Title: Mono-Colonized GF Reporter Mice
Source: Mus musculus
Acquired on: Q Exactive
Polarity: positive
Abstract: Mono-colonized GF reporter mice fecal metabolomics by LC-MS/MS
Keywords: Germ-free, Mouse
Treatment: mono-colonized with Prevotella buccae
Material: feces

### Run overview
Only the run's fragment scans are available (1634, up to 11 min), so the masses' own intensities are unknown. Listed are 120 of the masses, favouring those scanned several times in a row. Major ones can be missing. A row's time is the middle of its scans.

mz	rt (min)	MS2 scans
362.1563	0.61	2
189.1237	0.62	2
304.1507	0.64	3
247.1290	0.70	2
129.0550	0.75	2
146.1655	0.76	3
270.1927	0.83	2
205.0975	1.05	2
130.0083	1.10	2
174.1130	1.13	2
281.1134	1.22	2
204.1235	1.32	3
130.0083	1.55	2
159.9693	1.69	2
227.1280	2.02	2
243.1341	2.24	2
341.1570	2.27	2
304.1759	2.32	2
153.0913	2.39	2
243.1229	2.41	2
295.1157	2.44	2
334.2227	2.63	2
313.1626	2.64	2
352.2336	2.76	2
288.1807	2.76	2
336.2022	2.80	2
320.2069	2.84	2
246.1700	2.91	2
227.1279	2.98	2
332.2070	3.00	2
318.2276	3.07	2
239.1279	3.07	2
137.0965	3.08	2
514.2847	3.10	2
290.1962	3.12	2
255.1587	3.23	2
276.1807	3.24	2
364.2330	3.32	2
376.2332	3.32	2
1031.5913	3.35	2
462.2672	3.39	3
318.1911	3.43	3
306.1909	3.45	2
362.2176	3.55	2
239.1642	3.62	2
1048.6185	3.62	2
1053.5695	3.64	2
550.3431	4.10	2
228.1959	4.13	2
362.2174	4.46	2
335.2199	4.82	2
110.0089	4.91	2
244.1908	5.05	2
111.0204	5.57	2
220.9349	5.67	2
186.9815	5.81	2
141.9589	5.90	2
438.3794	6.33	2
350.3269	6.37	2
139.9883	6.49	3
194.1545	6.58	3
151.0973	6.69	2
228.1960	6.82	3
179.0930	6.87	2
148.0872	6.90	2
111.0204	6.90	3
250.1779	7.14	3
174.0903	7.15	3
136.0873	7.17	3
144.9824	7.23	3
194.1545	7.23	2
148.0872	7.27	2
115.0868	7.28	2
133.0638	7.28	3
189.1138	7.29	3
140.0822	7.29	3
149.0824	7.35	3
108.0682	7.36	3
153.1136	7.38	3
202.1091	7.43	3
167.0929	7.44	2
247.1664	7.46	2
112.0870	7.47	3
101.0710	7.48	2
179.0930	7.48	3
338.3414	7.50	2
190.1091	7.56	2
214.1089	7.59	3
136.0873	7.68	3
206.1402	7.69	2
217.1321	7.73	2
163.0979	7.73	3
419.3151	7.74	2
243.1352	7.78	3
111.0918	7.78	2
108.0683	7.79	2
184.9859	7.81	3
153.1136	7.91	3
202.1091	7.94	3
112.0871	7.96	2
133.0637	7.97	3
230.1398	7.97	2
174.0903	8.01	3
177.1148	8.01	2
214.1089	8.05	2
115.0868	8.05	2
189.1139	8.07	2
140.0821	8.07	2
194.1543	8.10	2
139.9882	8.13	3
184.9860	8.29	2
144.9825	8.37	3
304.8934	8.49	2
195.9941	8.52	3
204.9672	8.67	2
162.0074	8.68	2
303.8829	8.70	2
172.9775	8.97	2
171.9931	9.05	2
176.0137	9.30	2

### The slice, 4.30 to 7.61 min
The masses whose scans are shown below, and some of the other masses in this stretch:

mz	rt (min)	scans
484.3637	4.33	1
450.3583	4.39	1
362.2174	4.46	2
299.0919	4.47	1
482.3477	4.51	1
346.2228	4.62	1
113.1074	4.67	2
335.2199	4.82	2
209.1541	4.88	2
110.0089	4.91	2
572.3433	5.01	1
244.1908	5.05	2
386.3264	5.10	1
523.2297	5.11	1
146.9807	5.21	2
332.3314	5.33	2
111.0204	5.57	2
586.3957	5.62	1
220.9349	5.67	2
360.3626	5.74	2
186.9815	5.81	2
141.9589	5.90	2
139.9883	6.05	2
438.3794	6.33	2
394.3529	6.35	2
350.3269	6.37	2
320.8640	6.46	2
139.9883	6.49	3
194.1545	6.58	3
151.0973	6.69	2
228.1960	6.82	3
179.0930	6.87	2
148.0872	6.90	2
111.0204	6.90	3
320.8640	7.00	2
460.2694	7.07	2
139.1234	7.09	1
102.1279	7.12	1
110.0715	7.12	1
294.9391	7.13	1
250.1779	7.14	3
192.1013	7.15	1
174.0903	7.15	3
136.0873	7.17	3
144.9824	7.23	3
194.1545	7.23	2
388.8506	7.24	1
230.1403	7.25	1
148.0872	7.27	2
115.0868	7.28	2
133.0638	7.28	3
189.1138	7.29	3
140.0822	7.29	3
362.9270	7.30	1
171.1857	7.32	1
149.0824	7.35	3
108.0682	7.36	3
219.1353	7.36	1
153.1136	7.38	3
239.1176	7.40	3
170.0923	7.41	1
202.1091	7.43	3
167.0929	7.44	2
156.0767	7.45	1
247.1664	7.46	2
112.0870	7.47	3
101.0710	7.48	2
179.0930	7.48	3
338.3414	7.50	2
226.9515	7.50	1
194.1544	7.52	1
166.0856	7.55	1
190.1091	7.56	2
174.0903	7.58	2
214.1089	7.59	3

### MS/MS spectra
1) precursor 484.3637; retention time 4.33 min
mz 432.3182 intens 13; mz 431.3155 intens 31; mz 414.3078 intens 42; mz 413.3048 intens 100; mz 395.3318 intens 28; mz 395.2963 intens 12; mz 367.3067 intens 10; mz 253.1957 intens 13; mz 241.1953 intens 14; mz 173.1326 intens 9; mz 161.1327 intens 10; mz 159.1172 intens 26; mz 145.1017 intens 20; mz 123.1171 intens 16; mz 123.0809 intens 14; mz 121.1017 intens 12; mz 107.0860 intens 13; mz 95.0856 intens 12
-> Ion C27H50NO6+, likely [M+NH4]+ of C27H46O6; structure open. (p = 0.90). Class: Steroids and steroid derivatives.
Ranked candidates for C27H46O6 [M+NH4]+:
- 13% CC(CCC(O)C(C)C(=O)O)C1CCC2C3C(O)CC4CC(O)CCC4(C)C3CC(O)C12C
- 11% CC(CCCC(C)(O)C(=O)O)C1CCC2C3C(O)CC4CC(O)CCC4(C)C3CC(O)C12C
- 3% CC(CCC(O)C(C)C(=O)O)C1C(O)CC2C3C(O)CC4CC(O)CCC4(C)C3CCC21C
- 73% none of these
Peak assignments:
- m/z 95.0856 C7H11+
- m/z 107.0860 C8H11+
- m/z 121.1017 C9H13+
- m/z 123.0809 C8H11O+
- m/z 123.1171 C9H15+
- m/z 145.1017 C11H13+
- m/z 159.1172 C12H15+
- m/z 161.1327 C12H17+
- m/z 173.1326 C13H17+
- m/z 241.1953 C18H25+
- m/z 253.1957 C19H25+
- m/z 395.2963 C27H39O2+
- m/z 413.3048 C27H41O3+
- m/z 431.3155 C27H43O4+

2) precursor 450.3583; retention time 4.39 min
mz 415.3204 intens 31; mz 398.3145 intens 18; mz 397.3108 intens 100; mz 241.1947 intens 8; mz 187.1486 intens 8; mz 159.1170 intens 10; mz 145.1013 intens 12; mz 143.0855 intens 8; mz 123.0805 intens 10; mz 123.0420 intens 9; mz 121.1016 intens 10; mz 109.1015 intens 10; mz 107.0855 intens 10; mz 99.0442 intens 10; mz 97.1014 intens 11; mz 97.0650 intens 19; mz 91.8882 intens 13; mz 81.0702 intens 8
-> Ion C27H48NO4+, likely [M+NH4]+ of C27H44O4; structure open. (p = 1.00). Class: Steroids and steroid derivatives.
Ranked candidates for C27H44O4 [M+NH4]+:
- 26% Calcitetrol, C=C1C(=CC=C2CCCC3(C)C2CCC3C(C)CCC(O)C(C)(C)O)CC(O)CC1O
- 17% 3beta,7alpha-Dihydroxy-5-cholestenoate, CC(CCCC(C)C1CCC2C3C(O)C=C4CC(O)CCC4(C)C3CCC12C)C(=O)O
- 7% CC12CC(CCCCCCCC(=O)O)C3C(CCC4CC(=O)CCC43C)C1CCC2O
- 5% 1-alpha-25,26-dihydroxy-vitamin D3, C=C1C(=CC=C2CCCC3(C)C2CCC3C(C)CCCC(C)(O)CO)CC(O)CC1O
- 4% CCC1C(O)C2C3CCC(C(C)CCC(=O)O)C3(C)CCC2C2(C)CCC(=O)CC12C
- 41% none of these
Peak assignments:
- m/z 81.0702 C6H9+
- m/z 97.0650 C6H9O+
- m/z 97.1014 C7H13+
- m/z 99.0442 C5H7O2+
- m/z 107.0855 C8H11+
- m/z 109.1015 C8H13+
- m/z 121.1016 C9H13+
- m/z 123.0805 C8H11O+
- m/z 143.0855 C11H11+
- m/z 145.1013 C11H13+
- m/z 159.1170 C12H15+
- m/z 187.1486 C14H19+
- m/z 241.1947 C18H25+
- m/z 397.3108 C27H41O2+
- m/z 415.3204 C27H43O3+

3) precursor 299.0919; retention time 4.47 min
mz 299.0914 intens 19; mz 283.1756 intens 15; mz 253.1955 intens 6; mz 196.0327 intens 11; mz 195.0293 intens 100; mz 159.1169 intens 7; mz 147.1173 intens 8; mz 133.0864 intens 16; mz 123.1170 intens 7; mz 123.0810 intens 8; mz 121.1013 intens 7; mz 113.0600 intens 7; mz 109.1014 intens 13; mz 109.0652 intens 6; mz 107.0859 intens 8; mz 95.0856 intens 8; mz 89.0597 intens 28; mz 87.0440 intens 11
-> Ion C17H15O5+, likely [M+H]+ of C17H14O5; structure open. This scan alone may not settle the call. (p = 0.85).
Peak assignments:
- m/z 87.0440 C4H7O2+
- m/z 109.0652 C7H9O+
- m/z 113.0600 C6H9O2+
- m/z 195.0293 C9H7O5+
- m/z 299.0914 precursor

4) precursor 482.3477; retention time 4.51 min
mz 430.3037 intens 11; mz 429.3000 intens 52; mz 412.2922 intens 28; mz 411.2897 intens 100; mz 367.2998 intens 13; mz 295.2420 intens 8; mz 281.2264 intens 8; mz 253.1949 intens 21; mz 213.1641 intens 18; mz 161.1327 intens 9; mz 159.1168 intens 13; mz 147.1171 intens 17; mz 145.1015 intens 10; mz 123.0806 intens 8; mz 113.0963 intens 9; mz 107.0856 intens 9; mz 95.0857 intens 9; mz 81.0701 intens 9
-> Level 3: related to the [M+NH4]+ ion of trihydroxycholestanoic acid, CC(CCCC(C)C1CCC2C3C(O)CC4CC(O)CCC4(C)C3CC(O)C12C)C(=O)O, with +O -H2 (+13.9793 Da). That gives C27H44O6 ([M+NH4]+). Treat the relationship as a lead only.
Peak assignments:
- m/z 81.0701 C6H9+
- m/z 95.0857 C7H11+
- m/z 107.0856 C8H11+
- m/z 123.0806 C8H11O+
- m/z 145.1015 C11H13+
- m/z 147.1171 C11H15+
- m/z 159.1168 C12H15+
- m/z 161.1327 C12H17+
- m/z 213.1641 C16H21+
- m/z 253.1949 C19H25+
- m/z 411.2897 C27H39O3+
- m/z 429.3000 C27H41O4+

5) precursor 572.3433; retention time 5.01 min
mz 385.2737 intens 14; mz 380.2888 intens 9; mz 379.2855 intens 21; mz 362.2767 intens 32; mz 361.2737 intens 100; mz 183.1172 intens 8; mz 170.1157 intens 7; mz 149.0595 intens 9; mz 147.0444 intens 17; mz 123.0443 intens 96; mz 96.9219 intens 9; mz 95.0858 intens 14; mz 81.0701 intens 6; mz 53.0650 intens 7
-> Ion C29H50NO10+, likely [M+NH4]+ of C29H46O10; structure open. (p = 0.97).
Peak assignments:
- m/z 81.0701 C6H9+
- m/z 95.0858 C7H11+
- m/z 123.0443 C7H7O2+
- m/z 147.0444 C9H7O2+
- m/z 149.0595 C9H9O2+
- m/z 183.1172 C14H15+
- m/z 361.2737 C23H37O3+
- m/z 379.2855 C23H39O4+

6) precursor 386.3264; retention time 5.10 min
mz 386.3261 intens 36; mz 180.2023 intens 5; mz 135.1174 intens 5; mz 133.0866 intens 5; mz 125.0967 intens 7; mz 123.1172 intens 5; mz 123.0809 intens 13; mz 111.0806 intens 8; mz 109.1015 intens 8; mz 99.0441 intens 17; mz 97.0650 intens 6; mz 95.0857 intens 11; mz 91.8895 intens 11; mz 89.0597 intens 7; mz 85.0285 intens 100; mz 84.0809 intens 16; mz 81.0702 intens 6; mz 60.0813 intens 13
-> Ion formula C22H44NO4+; adduct and structure open. (p = 0.99). Class: Fatty Acyls.
Peak assignments:
- m/z 60.0813 C3H10N+
- m/z 81.0702 C6H9+
- m/z 84.0809 C5H10N+
- m/z 85.0285 C4H5O2+
- m/z 95.0857 C7H11+
- m/z 97.0650 C6H9O+
- m/z 99.0441 C5H7O2+
- m/z 109.1015 C8H13+
- m/z 111.0806 C7H11O+
- m/z 123.0809 C8H11O+
- m/z 123.1172 C9H15+
- m/z 125.0967 C8H13O+
- m/z 135.1174 C10H15+
- m/z 386.3261 precursor

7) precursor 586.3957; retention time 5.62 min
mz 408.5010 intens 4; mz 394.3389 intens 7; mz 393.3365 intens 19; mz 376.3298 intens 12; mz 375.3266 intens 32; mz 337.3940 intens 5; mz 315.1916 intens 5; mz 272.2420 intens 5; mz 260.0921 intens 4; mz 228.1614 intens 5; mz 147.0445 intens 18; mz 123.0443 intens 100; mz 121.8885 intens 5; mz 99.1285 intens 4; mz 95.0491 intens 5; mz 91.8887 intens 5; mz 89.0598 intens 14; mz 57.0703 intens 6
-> Ion C31H56NO9+, likely [M+NH4]+ of C31H52O9; structure open. (p = 0.92).
Peak assignments:
- m/z 57.0703 C4H9+
- m/z 95.0491 C6H7O+
- m/z 123.0443 C7H7O2+
- m/z 147.0445 C9H7O2+
- m/z 260.0921 C14H14NO4+
- m/z 375.3266 C25H43O2+
- m/z 393.3365 C25H45O3+

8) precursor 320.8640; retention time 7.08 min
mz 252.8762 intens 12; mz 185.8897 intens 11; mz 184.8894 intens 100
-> Reads as inorganic or metal-containing ion. (p = 0.80)

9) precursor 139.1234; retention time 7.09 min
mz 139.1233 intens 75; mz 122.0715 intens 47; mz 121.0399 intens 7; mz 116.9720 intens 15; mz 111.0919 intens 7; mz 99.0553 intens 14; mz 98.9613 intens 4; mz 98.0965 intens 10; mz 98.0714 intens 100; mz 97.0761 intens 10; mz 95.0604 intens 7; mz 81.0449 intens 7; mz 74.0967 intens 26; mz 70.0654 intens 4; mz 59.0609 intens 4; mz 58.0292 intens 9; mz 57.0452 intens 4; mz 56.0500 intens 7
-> Best ion formula, uncertain: C8H15N2+. The call may need more than this one scan. Much of the strong signal is not assigned to this ion.

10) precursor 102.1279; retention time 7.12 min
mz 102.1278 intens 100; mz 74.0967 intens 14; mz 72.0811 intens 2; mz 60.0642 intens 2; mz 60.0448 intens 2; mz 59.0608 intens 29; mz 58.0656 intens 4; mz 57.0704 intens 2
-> Ion formula C6H16N+; adduct and structure open.

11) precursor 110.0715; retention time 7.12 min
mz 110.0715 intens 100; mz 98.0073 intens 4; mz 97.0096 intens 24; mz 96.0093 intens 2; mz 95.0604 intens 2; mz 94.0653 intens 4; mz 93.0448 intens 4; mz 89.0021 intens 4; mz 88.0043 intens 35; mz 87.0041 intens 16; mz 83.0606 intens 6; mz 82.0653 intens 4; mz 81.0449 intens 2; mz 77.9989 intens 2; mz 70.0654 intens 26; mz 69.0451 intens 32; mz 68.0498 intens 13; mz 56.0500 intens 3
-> Ion formula C5H8N3+; adduct and structure open. This scan alone may not settle the call.

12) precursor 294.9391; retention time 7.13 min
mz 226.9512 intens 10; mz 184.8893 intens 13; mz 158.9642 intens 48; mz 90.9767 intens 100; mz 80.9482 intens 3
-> Reads as salt cluster ion. (p = 0.80)

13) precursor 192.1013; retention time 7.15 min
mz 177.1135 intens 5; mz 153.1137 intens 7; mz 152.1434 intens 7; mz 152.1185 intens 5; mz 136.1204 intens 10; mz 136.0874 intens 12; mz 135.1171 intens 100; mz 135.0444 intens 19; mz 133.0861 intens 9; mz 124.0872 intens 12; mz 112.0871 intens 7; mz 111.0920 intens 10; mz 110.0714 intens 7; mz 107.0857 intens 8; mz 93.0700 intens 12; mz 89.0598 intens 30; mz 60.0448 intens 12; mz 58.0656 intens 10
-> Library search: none. Formula: undetermined. Low-mass fragments fit 133.0861 C6H13O3+, 124.0872 C6H10N3+, 112.0871 C5H10N3+, 111.0920 C6H11N2+, 107.0857 C8H11+, 93.0700 C7H9+, 89.0598 C4H9O2+, 60.0448 C2H6NO+, 58.0656 C3H8N+. Often a marker: 89.0598 (polyethylene glycol unit); isomers are possible.

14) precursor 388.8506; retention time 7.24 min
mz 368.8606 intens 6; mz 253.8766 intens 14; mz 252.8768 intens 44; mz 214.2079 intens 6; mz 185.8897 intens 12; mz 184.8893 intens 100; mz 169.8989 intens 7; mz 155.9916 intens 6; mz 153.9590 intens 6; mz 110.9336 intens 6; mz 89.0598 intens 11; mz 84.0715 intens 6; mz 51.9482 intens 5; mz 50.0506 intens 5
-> Reads as inorganic or metal-containing ion. This scan alone may not settle the call. (p = 0.71)

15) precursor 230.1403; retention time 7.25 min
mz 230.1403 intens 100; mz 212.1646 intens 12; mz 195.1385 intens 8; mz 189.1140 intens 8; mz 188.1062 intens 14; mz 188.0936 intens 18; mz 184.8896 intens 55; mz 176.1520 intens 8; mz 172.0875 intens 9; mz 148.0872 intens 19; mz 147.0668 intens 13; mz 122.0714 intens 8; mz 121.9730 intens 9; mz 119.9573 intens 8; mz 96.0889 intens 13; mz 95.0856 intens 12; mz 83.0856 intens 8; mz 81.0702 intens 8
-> Best ion formula, uncertain: C12H16N5+. Another ion of the same compound would help confirm this. (p = 0.87).
Peak assignments:
- m/z 81.0702 C6H9+
- m/z 83.0856 C6H11+
- m/z 95.0856 C7H11+
- m/z 122.0714 C6H8N3+
- m/z 147.0668 C7H7N4+
- m/z 148.0872 C8H10N3+
- m/z 172.0875 C10H10N3+
- m/z 188.0936 C9H10N5+
- m/z 188.1062 C10H12N4+•
- m/z 189.1140 C10H13N4+
- m/z 230.1403 precursor

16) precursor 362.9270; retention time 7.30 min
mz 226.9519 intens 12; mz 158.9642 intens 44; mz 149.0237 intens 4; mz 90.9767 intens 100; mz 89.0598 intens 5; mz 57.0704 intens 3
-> Reads as salt cluster ion. (p = 0.94)

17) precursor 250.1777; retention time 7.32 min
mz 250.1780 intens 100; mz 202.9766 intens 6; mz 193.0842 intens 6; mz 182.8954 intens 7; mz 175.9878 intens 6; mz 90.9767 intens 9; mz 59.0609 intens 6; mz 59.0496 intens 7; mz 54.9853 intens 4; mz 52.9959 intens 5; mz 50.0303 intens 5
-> Best ion formula, uncertain: C13H25NNaO2+. Another ion of the same compound would help confirm this.

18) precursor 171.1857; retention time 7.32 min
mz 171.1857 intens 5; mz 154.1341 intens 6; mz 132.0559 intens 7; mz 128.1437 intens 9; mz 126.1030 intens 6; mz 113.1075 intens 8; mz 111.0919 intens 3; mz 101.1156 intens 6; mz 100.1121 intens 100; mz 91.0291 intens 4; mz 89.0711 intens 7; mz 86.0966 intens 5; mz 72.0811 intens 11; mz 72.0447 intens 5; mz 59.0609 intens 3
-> Ion C10H23N2+, likely [M+H]+ of C10H22N2; structure open. (p = 0.79).
Peak assignments:
- m/z 72.0811 C4H10N+
- m/z 86.0966 C5H12N+
- m/z 100.1121 C6H14N+
- m/z 113.1075 C6H13N2+
- m/z 128.1437 C8H18N+
- m/z 171.1857 precursor

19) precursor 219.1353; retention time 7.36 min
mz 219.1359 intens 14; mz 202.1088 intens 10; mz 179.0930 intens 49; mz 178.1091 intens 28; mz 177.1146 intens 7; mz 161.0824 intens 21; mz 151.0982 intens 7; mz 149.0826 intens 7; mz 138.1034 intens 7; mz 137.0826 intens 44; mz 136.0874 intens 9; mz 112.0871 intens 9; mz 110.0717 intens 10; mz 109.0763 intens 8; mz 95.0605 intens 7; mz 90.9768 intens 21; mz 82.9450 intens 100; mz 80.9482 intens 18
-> Ion formula C10H15N6+; adduct and structure open. This scan alone may not settle the call. Much of the strong signal is not assigned to this ion.

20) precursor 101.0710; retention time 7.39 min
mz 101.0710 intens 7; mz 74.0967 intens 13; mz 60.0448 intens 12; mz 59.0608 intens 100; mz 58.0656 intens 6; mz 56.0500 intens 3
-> Ion C4H9N2O+, likely [M+H]+ of C4H8N2O; structure open. (p = 0.79).
Peak assignments:
- m/z 58.0656 C3H8N+
- m/z 59.0608 C2H7N2+
- m/z 60.0448 C2H6NO+
- m/z 101.0710 precursor

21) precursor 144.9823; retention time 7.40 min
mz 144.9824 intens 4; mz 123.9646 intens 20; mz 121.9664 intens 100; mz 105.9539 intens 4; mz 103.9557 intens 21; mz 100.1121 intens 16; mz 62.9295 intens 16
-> Reads as inorganic or metal-containing ion. (p = 0.80)

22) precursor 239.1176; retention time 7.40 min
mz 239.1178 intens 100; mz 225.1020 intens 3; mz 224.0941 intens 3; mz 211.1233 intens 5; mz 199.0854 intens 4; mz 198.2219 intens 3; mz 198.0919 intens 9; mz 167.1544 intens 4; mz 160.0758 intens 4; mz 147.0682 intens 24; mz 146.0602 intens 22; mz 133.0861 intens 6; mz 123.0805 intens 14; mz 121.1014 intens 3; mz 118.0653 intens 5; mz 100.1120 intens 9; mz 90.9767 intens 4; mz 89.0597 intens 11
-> Best ion formula, uncertain: C15H15N2O+. This scan alone may not settle the call. (p = 0.79).
Peak assignments:
- m/z 118.0653 C8H8N+
- m/z 123.0805 C8H11O+
- m/z 146.0602 C9H8NO+
- m/z 147.0682 C9H9NO+•
- m/z 160.0758 C10H10NO+
- m/z 198.0919 C13H12NO+
- m/z 211.1233 C14H15N2+
- m/z 224.0941 C14H12N2O+•
- m/z 225.1020 C14H13N2O+
- m/z 239.1178 precursor

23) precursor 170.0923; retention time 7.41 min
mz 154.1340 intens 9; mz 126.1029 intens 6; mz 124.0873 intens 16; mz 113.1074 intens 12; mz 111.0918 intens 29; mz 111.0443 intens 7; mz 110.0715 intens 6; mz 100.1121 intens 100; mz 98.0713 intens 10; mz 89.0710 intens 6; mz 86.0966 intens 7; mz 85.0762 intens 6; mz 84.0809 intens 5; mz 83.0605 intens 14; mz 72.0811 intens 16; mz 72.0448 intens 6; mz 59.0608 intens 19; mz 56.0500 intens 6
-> Ion C7H12N3O2+, likely [M+H]+ of C7H11N3O2; structure open. Much of the strong signal is not assigned to this ion.

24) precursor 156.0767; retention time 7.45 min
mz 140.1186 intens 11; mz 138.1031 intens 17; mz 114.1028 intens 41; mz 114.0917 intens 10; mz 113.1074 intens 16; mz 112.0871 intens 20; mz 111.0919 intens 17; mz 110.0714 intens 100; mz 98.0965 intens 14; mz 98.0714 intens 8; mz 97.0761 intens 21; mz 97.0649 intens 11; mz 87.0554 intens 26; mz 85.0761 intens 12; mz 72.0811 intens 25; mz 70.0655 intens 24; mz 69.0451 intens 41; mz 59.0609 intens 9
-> Tentatively histidine, NC(Cc1c[nH]cn1)C(=O)O (C6H9N3O2, [M+H]+). (p = 0.62).
Ranked candidates for C6H9N3O2 [M+H]+:
- 62% histidine, NC(Cc1c[nH]cn1)C(=O)O
- 38% none of these
Peak assignments:
- m/z 59.0609 C2H7N2+
- m/z 69.0451 C3H5N2+
- m/z 70.0655 C4H8N+
- m/z 72.0811 C4H10N+
- m/z 85.0761 C4H9N2+
- m/z 87.0554 C3H7N2O+
- m/z 97.0761 C5H9N2+
- m/z 98.0714 C4H8N3+
- m/z 110.0714 C5H8N3+
- m/z 112.0871 C5H10N3+

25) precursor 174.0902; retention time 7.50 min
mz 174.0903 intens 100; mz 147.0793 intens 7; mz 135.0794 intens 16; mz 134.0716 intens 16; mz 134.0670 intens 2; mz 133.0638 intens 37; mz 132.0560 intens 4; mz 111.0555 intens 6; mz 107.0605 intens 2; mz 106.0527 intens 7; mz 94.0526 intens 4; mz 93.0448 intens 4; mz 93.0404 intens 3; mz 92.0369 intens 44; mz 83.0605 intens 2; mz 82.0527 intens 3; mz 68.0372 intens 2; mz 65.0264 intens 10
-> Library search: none. Formula: undetermined. Mass differences fit HCN to 147.0793. Low-mass fragments fit 134.0716 C7H8N3+, 132.0560 C7H6N3+.

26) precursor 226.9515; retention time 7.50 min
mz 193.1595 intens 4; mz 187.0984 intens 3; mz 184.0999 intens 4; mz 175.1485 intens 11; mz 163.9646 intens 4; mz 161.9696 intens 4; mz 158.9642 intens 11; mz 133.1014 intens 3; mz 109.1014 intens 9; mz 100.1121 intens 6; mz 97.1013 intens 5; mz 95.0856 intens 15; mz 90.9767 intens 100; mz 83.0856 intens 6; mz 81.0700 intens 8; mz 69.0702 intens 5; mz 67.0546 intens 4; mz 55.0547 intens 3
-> Reads as salt cluster ion. (p = 0.97)

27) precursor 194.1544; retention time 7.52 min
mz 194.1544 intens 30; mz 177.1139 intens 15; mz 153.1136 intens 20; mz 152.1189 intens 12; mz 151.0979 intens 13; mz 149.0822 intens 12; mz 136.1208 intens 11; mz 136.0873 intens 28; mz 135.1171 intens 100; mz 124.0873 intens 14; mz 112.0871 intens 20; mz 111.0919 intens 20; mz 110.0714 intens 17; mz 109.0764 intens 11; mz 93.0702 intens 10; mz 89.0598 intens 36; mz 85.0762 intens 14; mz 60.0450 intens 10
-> Best ion formula, uncertain: C12H20NO+. The call may need more than this one scan.

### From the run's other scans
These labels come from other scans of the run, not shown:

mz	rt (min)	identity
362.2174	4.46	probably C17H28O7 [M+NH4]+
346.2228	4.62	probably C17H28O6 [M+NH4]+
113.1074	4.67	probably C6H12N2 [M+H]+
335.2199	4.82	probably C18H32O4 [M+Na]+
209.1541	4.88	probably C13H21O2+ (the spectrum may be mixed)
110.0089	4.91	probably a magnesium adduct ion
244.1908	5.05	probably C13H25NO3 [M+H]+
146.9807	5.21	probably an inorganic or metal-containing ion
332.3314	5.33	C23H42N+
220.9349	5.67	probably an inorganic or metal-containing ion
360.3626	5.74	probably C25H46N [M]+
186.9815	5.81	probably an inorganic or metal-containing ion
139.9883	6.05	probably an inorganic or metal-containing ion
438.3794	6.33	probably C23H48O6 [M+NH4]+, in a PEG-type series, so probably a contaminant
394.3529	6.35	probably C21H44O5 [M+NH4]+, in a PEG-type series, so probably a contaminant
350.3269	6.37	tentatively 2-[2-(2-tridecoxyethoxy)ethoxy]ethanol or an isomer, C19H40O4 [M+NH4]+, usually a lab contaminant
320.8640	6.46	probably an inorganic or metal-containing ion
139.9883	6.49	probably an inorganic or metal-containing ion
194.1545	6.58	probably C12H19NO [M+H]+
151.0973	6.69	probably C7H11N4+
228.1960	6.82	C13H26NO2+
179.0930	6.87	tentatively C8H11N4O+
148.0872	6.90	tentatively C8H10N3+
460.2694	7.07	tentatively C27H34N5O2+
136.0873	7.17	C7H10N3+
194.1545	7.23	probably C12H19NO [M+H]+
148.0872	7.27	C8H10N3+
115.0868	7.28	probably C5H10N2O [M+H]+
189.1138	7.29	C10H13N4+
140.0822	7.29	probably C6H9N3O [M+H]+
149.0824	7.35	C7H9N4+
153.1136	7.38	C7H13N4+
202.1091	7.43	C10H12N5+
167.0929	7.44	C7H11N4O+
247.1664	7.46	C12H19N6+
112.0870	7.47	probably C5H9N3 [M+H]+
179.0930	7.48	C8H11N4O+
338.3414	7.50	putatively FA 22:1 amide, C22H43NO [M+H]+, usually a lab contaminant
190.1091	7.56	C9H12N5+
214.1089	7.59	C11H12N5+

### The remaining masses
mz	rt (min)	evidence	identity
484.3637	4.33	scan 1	probably C27H46O6 [M+NH4]+
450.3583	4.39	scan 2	probably C27H44O4 [M+NH4]+
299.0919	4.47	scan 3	probably C17H14O5 [M+H]+
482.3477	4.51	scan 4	probably C27H44O6 [M+NH4]+
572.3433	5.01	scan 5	probably C29H46O10 [M+NH4]+
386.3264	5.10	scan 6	C22H44NO4+
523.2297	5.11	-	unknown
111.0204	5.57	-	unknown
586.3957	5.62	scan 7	probably C31H52O9 [M+NH4]+
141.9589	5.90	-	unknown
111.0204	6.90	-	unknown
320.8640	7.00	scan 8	probably an inorganic or metal-containing ion
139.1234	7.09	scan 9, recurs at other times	tentatively C8H15N2+ (the spectrum may be mixed) (perhaps background, or a peak's tail)
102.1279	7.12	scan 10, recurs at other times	probably C6H16N+ (perhaps background, or a peak's tail)
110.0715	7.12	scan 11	probably C5H8N3+
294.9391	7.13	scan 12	probably a salt cluster ion
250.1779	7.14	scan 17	tentatively C13H25NNaO2+
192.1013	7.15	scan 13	unknown
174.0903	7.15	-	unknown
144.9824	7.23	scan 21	probably an inorganic or metal-containing ion
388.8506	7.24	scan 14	probably an inorganic or metal-containing ion
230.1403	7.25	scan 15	tentatively C12H16N5+
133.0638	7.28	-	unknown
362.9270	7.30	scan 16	probably a salt cluster ion
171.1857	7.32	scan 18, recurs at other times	probably C10H22N2 [M+H]+ (perhaps background, or a peak's tail)
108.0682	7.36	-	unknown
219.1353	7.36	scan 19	probably C10H15N6+ (the spectrum may be mixed)
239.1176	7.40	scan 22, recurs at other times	tentatively C15H15N2O+ (perhaps background, or a peak's tail)
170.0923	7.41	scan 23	probably C7H11N3O2 [M+H]+ (the spectrum may be mixed)
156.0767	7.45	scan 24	tentatively histidine, C6H9N3O2 [M+H]+
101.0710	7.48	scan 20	probably C4H8N2O [M+H]+
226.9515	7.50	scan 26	probably a salt cluster ion
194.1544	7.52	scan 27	tentatively C12H20NO+
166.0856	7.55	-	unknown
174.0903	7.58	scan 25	unknown